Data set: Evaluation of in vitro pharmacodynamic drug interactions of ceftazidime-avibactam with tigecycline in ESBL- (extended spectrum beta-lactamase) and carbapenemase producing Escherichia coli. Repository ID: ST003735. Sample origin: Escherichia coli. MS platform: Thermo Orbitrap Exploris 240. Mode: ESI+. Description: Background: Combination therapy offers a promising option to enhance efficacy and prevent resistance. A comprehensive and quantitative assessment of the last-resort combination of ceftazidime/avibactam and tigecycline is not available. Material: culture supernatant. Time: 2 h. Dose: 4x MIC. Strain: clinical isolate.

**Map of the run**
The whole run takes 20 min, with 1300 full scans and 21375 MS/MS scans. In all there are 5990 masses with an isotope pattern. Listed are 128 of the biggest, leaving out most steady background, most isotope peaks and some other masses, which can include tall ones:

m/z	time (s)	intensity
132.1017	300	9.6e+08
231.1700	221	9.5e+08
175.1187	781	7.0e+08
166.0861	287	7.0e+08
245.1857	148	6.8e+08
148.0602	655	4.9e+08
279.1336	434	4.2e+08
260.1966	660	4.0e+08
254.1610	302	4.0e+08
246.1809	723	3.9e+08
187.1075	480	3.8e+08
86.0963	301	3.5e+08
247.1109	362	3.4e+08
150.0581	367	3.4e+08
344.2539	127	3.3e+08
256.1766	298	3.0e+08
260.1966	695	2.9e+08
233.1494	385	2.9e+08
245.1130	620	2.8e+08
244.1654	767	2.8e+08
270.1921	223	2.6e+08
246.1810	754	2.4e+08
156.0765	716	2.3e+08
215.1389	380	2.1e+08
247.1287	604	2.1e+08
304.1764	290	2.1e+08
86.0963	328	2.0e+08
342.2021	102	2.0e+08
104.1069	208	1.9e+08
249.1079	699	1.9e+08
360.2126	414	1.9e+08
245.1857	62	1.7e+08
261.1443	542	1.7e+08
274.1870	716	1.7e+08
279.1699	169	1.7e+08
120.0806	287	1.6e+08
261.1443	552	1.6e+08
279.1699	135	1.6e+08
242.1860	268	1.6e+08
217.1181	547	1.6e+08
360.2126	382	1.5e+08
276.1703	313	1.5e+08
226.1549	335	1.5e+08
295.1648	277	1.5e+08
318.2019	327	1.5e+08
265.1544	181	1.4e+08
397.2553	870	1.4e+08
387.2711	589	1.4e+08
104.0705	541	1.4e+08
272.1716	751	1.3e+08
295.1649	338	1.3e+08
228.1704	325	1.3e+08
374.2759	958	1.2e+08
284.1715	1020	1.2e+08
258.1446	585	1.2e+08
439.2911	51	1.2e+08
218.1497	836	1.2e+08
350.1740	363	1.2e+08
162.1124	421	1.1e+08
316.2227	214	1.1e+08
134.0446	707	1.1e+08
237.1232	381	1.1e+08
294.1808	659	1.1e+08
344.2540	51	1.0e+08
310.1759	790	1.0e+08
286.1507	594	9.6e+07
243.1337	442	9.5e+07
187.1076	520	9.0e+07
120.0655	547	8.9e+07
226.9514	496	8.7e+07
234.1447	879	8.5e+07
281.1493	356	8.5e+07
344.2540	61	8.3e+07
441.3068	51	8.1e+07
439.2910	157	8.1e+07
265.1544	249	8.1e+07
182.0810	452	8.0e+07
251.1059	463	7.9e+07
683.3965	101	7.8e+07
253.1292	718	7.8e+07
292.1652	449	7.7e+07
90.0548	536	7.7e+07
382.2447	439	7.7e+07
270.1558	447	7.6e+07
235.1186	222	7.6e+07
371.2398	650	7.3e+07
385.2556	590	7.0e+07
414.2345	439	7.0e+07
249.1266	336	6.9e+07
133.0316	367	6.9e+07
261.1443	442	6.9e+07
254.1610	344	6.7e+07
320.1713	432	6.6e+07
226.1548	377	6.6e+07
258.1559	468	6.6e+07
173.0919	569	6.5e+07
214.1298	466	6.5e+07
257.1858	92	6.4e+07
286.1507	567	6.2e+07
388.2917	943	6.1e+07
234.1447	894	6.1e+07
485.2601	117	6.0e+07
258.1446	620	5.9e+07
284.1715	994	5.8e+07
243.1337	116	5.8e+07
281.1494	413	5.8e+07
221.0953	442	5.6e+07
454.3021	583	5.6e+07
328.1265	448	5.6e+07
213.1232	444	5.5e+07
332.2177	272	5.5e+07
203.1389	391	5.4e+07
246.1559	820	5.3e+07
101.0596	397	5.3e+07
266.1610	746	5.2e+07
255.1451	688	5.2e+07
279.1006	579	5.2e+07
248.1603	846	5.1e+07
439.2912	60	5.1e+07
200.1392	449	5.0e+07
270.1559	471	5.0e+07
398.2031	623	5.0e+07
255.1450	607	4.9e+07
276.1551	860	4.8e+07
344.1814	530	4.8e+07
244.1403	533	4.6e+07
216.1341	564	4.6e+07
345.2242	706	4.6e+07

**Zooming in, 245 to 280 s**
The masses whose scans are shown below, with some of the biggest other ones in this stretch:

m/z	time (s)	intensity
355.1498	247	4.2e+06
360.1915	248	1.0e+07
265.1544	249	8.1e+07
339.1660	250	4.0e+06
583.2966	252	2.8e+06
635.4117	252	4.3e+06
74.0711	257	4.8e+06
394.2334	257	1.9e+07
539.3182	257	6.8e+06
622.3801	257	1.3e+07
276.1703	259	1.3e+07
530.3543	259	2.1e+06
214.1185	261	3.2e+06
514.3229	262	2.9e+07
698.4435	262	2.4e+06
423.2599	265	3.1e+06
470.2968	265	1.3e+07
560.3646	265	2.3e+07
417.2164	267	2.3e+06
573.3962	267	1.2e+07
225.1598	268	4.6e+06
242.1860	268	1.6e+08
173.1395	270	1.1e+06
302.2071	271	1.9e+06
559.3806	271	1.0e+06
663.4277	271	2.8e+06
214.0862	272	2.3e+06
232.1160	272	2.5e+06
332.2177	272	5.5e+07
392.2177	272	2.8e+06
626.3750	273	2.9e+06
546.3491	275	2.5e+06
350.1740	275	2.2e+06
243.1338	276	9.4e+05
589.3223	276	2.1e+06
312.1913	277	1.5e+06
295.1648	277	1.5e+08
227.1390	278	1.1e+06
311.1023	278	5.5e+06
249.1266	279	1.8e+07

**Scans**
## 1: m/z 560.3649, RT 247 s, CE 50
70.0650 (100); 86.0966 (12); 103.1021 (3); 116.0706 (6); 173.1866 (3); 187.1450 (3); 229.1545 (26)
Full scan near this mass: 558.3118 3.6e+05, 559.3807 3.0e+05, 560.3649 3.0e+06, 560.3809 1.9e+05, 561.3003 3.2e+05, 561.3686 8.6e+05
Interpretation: By mass alone: 116.0706 C5H10NO2+, 86.0966 C5H12N+, 70.0650 C4H8N+. Commonly read as 70.0650 (proline immonium), though other structures fit.

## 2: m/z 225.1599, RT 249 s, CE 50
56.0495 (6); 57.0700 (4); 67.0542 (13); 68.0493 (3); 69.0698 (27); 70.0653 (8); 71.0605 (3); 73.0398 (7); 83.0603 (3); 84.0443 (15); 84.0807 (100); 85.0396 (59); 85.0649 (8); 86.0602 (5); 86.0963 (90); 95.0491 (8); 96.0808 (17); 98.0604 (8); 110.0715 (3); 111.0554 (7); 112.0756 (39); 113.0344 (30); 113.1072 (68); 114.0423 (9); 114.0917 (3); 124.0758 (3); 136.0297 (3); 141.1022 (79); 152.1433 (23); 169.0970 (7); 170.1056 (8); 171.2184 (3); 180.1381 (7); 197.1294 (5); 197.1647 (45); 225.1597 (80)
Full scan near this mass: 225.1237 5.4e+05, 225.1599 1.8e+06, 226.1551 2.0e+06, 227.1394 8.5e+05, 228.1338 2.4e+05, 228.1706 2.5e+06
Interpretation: C12H21N2O2+; most likely C12H20N2O2 as [M+H]+. No structure assigned. Confidence 0.80.
Annotated peaks:
  56.0495 C3H6N+
  67.0542 C5H7+
  69.0698 C5H9+
  70.0653 C4H8N+
  73.0398 C2H5N2O+
  84.0443 C4H6NO+
  84.0807 C5H10N+
  85.0396 C3H5N2O+
  85.0649 C5H9O+
  86.0602 C4H8NO+
  86.0963 C5H12N+
  95.0491 C6H7O+
  96.0808 C6H10N+
  98.0604 C5H8NO+
  111.0554 C5H7N2O+
  112.0756 C6H10NO+
  113.0344 C4H5N2O2+
  113.1072 C6H13N2+
  141.1022 C7H13N2O+ loss of C5H8O
  152.1433 C10H18N+ loss of C2H3NO2
  169.0970 C8H13N2O2+ loss of C4H8
  180.1381 C11H18NO+ loss of CH3NO
  197.1647 C11H21N2O+ loss of CO
  225.1597 C12H21N2O2+ precursor

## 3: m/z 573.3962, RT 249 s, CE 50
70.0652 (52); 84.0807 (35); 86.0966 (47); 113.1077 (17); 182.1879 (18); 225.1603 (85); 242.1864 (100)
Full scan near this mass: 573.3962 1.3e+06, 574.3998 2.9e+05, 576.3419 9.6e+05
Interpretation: By mass alone: 113.1077 C6H13N2+, 86.0966 C5H12N+, 84.0807 C5H10N+, 70.0652 C4H8N+. Commonly read as 86.0966 (leucine or isoleucine immonium), 84.0807 (lysine or pipecolate immonium), 70.0652 (proline immonium), though other structures fit.

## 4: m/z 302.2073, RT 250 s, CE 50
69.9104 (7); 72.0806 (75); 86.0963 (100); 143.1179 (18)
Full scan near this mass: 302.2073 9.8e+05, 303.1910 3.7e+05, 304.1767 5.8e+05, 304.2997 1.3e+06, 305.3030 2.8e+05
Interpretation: C14H28N3O4+; most likely C14H27N3O4 as [M+H]+. No structure assigned. Confidence 0.85.
Ranked candidates for C14H27N3O4 [M+H]+:
  0.28 Val-Ala-Ile, CCC(C)C(NC(=O)C(C)NC(=O)C(N)C(C)C)C(=O)O
  0.09 Ala-Val-Ile, CCC(C)C(NC(=O)C(NC(=O)C(C)N)C(C)C)C(=O)O
  0.07 Ala-Val-Leu, CC(C)CC(NC(=O)C(NC(=O)C(C)N)C(C)C)C(=O)O
  0.06 Val-Leu-Ala, CC(C)CC(NC(=O)C(N)C(C)C)C(=O)NC(C)C(=O)O
  0.50 other
Annotated peaks:
  72.0806 C4H10N+
  86.0963 C5H12N+
  143.1179 C7H15N2O+

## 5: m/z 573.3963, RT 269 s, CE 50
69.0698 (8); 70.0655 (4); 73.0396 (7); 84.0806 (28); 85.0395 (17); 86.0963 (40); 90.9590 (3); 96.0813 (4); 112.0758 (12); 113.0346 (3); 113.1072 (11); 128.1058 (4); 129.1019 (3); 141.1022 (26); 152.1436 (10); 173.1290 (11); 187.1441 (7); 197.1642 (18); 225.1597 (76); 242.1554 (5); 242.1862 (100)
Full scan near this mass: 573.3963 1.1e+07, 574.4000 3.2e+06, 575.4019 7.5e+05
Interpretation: Tentative formulas, best first: C27H53N6O7+ 0.57. Top candidate: [M+H]+ of C27H52N6O7. Under C27H53N6O7+: peaks explained: 242.1862 C12H24N3O2+, 225.1597 C12H21N2O2+, 197.1642 C11H21N2O+, 187.1441 C9H19N2O2+, 173.1290 C8H17N2O2+, 152.1436 C10H18N+, 141.1022 C7H13N2O+, 113.1072 C6H13N2+, 112.0758 C6H10NO+, 96.0813 C6H10N+, 86.0963 C5H12N+, 85.0395 C3H5N2O+, 84.0806 C5H10N+, 73.0396 C2H5N2O+, 69.0698 C5H9+.

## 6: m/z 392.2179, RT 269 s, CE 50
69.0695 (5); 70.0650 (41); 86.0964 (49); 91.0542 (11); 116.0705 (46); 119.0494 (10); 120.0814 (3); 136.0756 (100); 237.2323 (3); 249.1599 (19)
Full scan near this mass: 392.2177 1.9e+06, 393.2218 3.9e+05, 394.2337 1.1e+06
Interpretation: Tentatively Tyr-Ile-Pro, CCC(C)C(NC(=O)C(N)Cc1ccc(O)cc1)C(=O)N1CCCC1C(=O)O or a related isomer (C20H29N3O5, [M+H]+). Confidence 0.53. Class: Carboxylic acids and derivatives.
Ranked candidates for C20H29N3O5 [M+H]+:
  0.25 Tyr-Ile-Pro, CCC(C)C(NC(=O)C(N)Cc1ccc(O)cc1)C(=O)N1CCCC1C(=O)O
  0.05 Tyr-Leu-Pro, CC(C)CC(NC(=O)C(N)Cc1ccc(O)cc1)C(=O)N1CCCC1C(=O)O
  0.03 Leu-Tyr-Pro, CC(C)CC(N)C(=O)NC(Cc1ccc(O)cc1)C(=O)N1CCCC1C(=O)O
  0.03 Ile-Tyr-Pro, CCC(C)C(N)C(=O)NC(Cc1ccc(O)cc1)C(=O)N1CCCC1C(=O)O
  0.64 other
Annotated peaks:
  69.0695 C5H9+
  70.0650 C4H8N+
  86.0964 C5H12N+
  91.0542 C7H7+
  116.0705 C5H10NO2+
  119.0494 C8H7O+
  136.0756 C8H10NO+
  249.1599 C14H21N2O2+

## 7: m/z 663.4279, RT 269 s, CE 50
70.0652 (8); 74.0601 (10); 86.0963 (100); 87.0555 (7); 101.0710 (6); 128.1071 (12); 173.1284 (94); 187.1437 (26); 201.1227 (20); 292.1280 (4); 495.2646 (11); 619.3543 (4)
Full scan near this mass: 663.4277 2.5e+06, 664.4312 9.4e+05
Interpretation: Ion formula probably C30H59N6O10+. Confidence 0.63.
Ranked candidates for C15H29N3O5 [2M+H]+:
  0.12 Thr-Val-Leu, CC(C)CC(NC(=O)C(NC(=O)C(N)C(C)O)C(C)C)C(=O)O
  0.88 other
Annotated peaks:
  70.0652 C4H8N+
  74.0601 C3H8NO+
  86.0963 C5H12N+
  87.0555 C3H7N2O+
  101.0710 C4H9N2O+
  128.1071 C7H14NO+
  173.1284 C8H17N2O2+
  187.1437 C9H19N2O2+
  201.1227 C9H17N2O3+
  495.2646 C20H39N4O10+

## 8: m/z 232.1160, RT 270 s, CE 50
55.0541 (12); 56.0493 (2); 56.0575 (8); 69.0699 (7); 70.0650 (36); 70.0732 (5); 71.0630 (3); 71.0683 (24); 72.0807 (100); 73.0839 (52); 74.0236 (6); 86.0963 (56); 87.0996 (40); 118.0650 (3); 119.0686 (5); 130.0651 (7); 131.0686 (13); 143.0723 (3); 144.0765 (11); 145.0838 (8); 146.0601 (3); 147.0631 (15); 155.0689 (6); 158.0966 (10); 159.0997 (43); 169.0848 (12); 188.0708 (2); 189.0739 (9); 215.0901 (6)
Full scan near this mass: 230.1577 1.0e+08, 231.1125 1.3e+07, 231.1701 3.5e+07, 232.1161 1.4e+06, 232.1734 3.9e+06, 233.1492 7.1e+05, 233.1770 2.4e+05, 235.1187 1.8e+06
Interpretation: Composition C13H15N2O2+; not identified further. The selected precursor is its M+1 isotope peak. The spectrum may be mixed.

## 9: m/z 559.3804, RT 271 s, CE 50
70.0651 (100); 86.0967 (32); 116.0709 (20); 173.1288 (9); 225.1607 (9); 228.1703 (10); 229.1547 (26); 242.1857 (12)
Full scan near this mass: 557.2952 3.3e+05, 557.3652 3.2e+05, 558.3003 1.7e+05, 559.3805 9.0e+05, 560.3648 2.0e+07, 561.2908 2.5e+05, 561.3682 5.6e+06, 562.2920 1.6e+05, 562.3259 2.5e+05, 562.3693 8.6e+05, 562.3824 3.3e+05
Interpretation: C26H51N6O7+; most likely C26H47N5O7 as [M+NH4]+. No structure assigned. Confidence 0.77.
Annotated peaks:
  70.0651 C4H8N+
  86.0967 C5H12N+
  116.0709 C5H10NO2+
  173.1288 C8H17N2O2+
  228.1703 C11H22N3O2+
  229.1547 C11H21N2O3+
  242.1857 C12H24N3O2+

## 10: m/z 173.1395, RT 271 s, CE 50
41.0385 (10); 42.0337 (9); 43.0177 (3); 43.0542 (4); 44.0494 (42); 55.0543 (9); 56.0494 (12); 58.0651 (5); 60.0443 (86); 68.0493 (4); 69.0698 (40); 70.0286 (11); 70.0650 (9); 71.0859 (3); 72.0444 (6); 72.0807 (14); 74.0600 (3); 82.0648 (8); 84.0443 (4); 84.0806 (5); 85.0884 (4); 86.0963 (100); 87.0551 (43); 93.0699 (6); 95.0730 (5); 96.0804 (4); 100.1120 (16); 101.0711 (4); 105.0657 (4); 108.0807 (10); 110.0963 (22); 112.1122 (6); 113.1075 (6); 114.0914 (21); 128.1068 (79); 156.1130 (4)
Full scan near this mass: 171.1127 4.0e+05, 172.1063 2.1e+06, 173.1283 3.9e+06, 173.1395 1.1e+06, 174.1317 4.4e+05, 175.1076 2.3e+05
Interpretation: C7H17N4O+; most likely C7H16N4O as [M+H]+. No structure assigned. Confidence 0.89. The spectrum may be mixed.
Annotated peaks:
  41.0385 C3H5+
  42.0337 C2H4N+
  43.0542 C3H7+
  44.0494 C2H6N+
  55.0543 C4H7+
  56.0494 C3H6N+
  58.0651 C3H8N+
  60.0443 C2H6NO+
  69.0698 C5H9+
  70.0286 C3H4NO+
  70.0650 C4H8N+
  72.0444 C3H6NO+
  72.0807 C4H10N+
  82.0648 C5H8N+ loss of C2H9N3O
  84.0806 C5H10N+ loss of C2H7N3O
  86.0963 C5H12N+ loss of C2H5N3O
  87.0551 C3H7N2O+ loss of C4H10N2
  100.1120 C6H14N+ loss of CH3N3O
  101.0711 C4H9N2O+ loss of C3H8N2
  113.1075 C6H13N2+ loss of CH4N2O
  114.0914 C6H12NO+ loss of CH5N3

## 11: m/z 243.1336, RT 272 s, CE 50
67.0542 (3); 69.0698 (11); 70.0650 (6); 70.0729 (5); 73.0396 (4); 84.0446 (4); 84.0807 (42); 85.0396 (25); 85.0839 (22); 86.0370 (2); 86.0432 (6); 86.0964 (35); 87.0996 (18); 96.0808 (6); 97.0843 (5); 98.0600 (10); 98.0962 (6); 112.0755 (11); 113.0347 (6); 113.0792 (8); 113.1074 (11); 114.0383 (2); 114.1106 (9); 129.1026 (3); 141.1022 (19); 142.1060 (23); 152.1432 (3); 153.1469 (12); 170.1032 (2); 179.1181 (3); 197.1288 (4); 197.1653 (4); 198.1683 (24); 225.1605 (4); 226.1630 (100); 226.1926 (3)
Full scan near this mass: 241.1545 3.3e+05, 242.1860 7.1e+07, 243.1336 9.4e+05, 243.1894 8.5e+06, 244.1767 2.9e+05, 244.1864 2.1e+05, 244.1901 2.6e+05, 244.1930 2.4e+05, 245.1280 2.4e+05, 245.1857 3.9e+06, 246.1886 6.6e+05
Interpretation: C11H19N2O4+; most likely C11H18N2O4 as [M+H]+. No structure assigned. The spectrum may be mixed.

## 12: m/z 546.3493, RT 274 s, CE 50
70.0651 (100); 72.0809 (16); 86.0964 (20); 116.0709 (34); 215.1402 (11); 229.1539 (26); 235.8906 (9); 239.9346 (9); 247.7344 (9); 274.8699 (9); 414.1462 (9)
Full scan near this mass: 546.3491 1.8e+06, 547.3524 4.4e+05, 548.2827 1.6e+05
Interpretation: By mass alone: 116.0709 C5H10NO2+, 86.0964 C5H12N+, 72.0809 C4H10N+, 70.0651 C4H8N+. Commonly read as 86.0964 (leucine or isoleucine immonium), 70.0651 (proline immonium), though other structures fit.

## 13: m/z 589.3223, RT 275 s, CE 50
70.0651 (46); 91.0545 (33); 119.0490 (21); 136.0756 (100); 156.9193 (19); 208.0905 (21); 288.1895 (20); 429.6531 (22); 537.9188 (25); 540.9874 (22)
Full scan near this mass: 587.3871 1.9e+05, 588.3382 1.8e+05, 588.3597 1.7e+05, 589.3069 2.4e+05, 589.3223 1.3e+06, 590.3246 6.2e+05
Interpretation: Likely H-Tyr-Leu-OH, CC(C)CC(NC(=O)C(N)Cc1ccc(O)cc1)C(=O)O or a close isomer (C15H22N2O4, [2M+H]+). Another ion of the same compound would help confirm this. Confidence 0.71.
Annotated peaks:
  70.0651 C4H8N+
  91.0545 C7H7+
  119.0490 C8H7O+
  136.0756 C8H10NO+

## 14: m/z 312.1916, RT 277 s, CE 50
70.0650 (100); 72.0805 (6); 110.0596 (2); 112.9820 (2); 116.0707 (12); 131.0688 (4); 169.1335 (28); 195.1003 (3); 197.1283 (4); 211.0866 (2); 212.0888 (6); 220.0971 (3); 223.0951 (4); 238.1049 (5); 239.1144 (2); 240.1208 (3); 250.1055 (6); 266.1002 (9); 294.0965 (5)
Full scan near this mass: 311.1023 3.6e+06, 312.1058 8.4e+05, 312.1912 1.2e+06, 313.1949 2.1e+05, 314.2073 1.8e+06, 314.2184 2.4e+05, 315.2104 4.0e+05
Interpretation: Tentatively Pro-Val-Pro, CC(C)C(NC(=O)C1CCCN1)C(=O)N1CCCC1C(=O)O or a related isomer (C15H25N3O4, [M+H]+). Confidence 0.62. Class: Carboxylic acids and derivatives.
Annotated peaks:
  70.0650 C4H8N+
  72.0805 C4H10N+
  116.0707 C5H10NO2+
  169.1335 C9H17N2O+
  197.1283 C10H17N2O2+

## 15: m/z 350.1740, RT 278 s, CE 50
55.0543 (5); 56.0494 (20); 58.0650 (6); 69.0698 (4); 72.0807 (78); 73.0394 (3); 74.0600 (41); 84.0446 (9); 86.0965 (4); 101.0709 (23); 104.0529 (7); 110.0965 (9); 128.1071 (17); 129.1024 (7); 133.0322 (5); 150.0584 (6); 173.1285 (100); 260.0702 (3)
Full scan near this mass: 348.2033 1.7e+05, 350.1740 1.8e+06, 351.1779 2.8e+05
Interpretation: Tentatively Thr-Val-Met, CSCCC(NC(=O)C(NC(=O)C(N)C(C)O)C(C)C)C(=O)O or a related isomer (C14H27N3O5S, [M+H]+). Confidence 0.68. Class: Carboxylic acids and derivatives.
Annotated peaks:
  55.0543 C4H7+
  56.0494 C3H6N+
  58.0650 C3H8N+
  72.0807 C4H10N+
  74.0600 C3H8NO+
  84.0446 C4H6NO+
  101.0709 C4H9N2O+
  104.0529 C4H10NS+
  110.0965 C7H12N+
  128.1071 C7H14NO+
  129.1024 C6H13N2O+
  133.0322 C5H9O2S+
  150.0584 C5H12NO2S+
  173.1285 C8H17N2O2+

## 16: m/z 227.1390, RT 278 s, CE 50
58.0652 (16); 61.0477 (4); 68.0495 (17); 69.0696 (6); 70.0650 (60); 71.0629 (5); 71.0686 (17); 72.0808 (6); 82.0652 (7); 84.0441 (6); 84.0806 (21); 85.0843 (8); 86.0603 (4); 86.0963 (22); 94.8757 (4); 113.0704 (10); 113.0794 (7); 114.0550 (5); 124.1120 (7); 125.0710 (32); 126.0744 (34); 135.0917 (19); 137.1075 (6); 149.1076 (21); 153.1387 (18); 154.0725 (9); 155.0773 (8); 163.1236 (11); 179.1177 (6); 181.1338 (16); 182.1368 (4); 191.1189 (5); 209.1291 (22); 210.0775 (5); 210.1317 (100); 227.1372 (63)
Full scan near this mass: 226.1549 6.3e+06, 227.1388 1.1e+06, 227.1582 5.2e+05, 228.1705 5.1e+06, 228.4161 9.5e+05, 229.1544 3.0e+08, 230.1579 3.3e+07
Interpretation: Precursor loses H2O to 209.1291, CH2O2 to 181.1338, CH2O2 + H2O to 163.1236, C2H2O3 to 153.1387. By mass alone: 153.1387 C9H17N2+, 149.1076 C9H13N2+, 137.1075 C8H13N2+, 135.0917 C8H11N2+, 125.0710 C6H9N2O+, 124.1120 C8H14N+, 114.0550 C5H8NO2+, 113.0704 C5H9N2O+, 86.0963 C5H12N+, 84.0806 C5H10N+, 84.0441 C4H6NO+, 82.0652 C5H8N+, 72.0808 C4H10N+, 70.0650 C4H8N+, 69.0696 C5H9+, 68.0495 C4H6N+, 58.0652 C3H8N+. Commonly read as 86.0963 (leucine or isoleucine immonium), 84.0806 (lysine or pipecolate immonium), 70.0650 (proline immonium), though other structures fit.

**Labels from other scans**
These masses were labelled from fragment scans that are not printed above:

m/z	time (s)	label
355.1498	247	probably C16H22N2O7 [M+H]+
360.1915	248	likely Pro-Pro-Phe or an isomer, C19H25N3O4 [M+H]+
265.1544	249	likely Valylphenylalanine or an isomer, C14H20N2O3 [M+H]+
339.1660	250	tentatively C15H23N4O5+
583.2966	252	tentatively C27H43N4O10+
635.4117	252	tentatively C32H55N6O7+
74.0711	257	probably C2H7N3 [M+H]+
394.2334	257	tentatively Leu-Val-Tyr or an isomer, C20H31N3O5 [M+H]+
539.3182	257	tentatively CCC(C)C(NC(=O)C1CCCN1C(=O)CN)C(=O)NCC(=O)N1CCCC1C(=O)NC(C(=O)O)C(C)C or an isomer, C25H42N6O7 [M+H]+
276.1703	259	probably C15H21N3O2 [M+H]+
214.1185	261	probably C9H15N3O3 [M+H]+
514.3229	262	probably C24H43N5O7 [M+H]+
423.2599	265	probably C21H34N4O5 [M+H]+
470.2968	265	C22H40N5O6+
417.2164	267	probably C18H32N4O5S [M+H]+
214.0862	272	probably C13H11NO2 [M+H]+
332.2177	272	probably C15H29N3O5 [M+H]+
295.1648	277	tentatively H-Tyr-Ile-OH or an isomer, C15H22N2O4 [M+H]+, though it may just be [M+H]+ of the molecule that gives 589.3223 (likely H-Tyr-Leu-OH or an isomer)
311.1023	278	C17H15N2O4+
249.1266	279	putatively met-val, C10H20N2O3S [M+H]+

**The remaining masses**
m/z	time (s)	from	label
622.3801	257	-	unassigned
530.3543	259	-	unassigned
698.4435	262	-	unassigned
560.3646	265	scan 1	unassigned
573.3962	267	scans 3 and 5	unassigned
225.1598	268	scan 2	probably C12H20N2O2 [M+H]+
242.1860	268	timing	probably [M+NH4]+ of the molecule that gives 225.1598 (C12H20N2O2)
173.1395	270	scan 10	probably C7H16N4O [M+H]+ (the spectrum may be mixed)
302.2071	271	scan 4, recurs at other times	probably C14H27N3O4 [M+H]+ (perhaps background, or a peak's tail)
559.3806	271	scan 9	probably C26H47N5O7 [M+NH4]+
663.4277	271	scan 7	tentatively C30H59N6O10+
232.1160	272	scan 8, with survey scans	probably an isotope peak of 231.1126
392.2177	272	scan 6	tentatively Tyr-Ile-Pro or an isomer, C20H29N3O5 [M+H]+
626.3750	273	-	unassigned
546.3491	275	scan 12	unassigned
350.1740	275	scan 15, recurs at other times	tentatively Thr-Val-Met or an isomer, C14H27N3O5S [M+H]+ (perhaps background, or a peak's tail)
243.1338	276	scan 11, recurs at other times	probably C11H18N2O4 [M+H]+ (the spectrum may be mixed) (perhaps background, or a peak's tail)
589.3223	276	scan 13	likely H-Tyr-Leu-OH or an isomer, C15H22N2O4 [2M+H]+
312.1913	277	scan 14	tentatively Pro-Val-Pro or an isomer, C15H25N3O4 [M+H]+
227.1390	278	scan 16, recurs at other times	unassigned (perhaps background, or a peak's tail)

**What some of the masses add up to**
- At 268 s, 2 masses probably come from one molecule, C12H20N2O2: 225.1598 [M+H]+ and 242.1860 [M+NH4]+.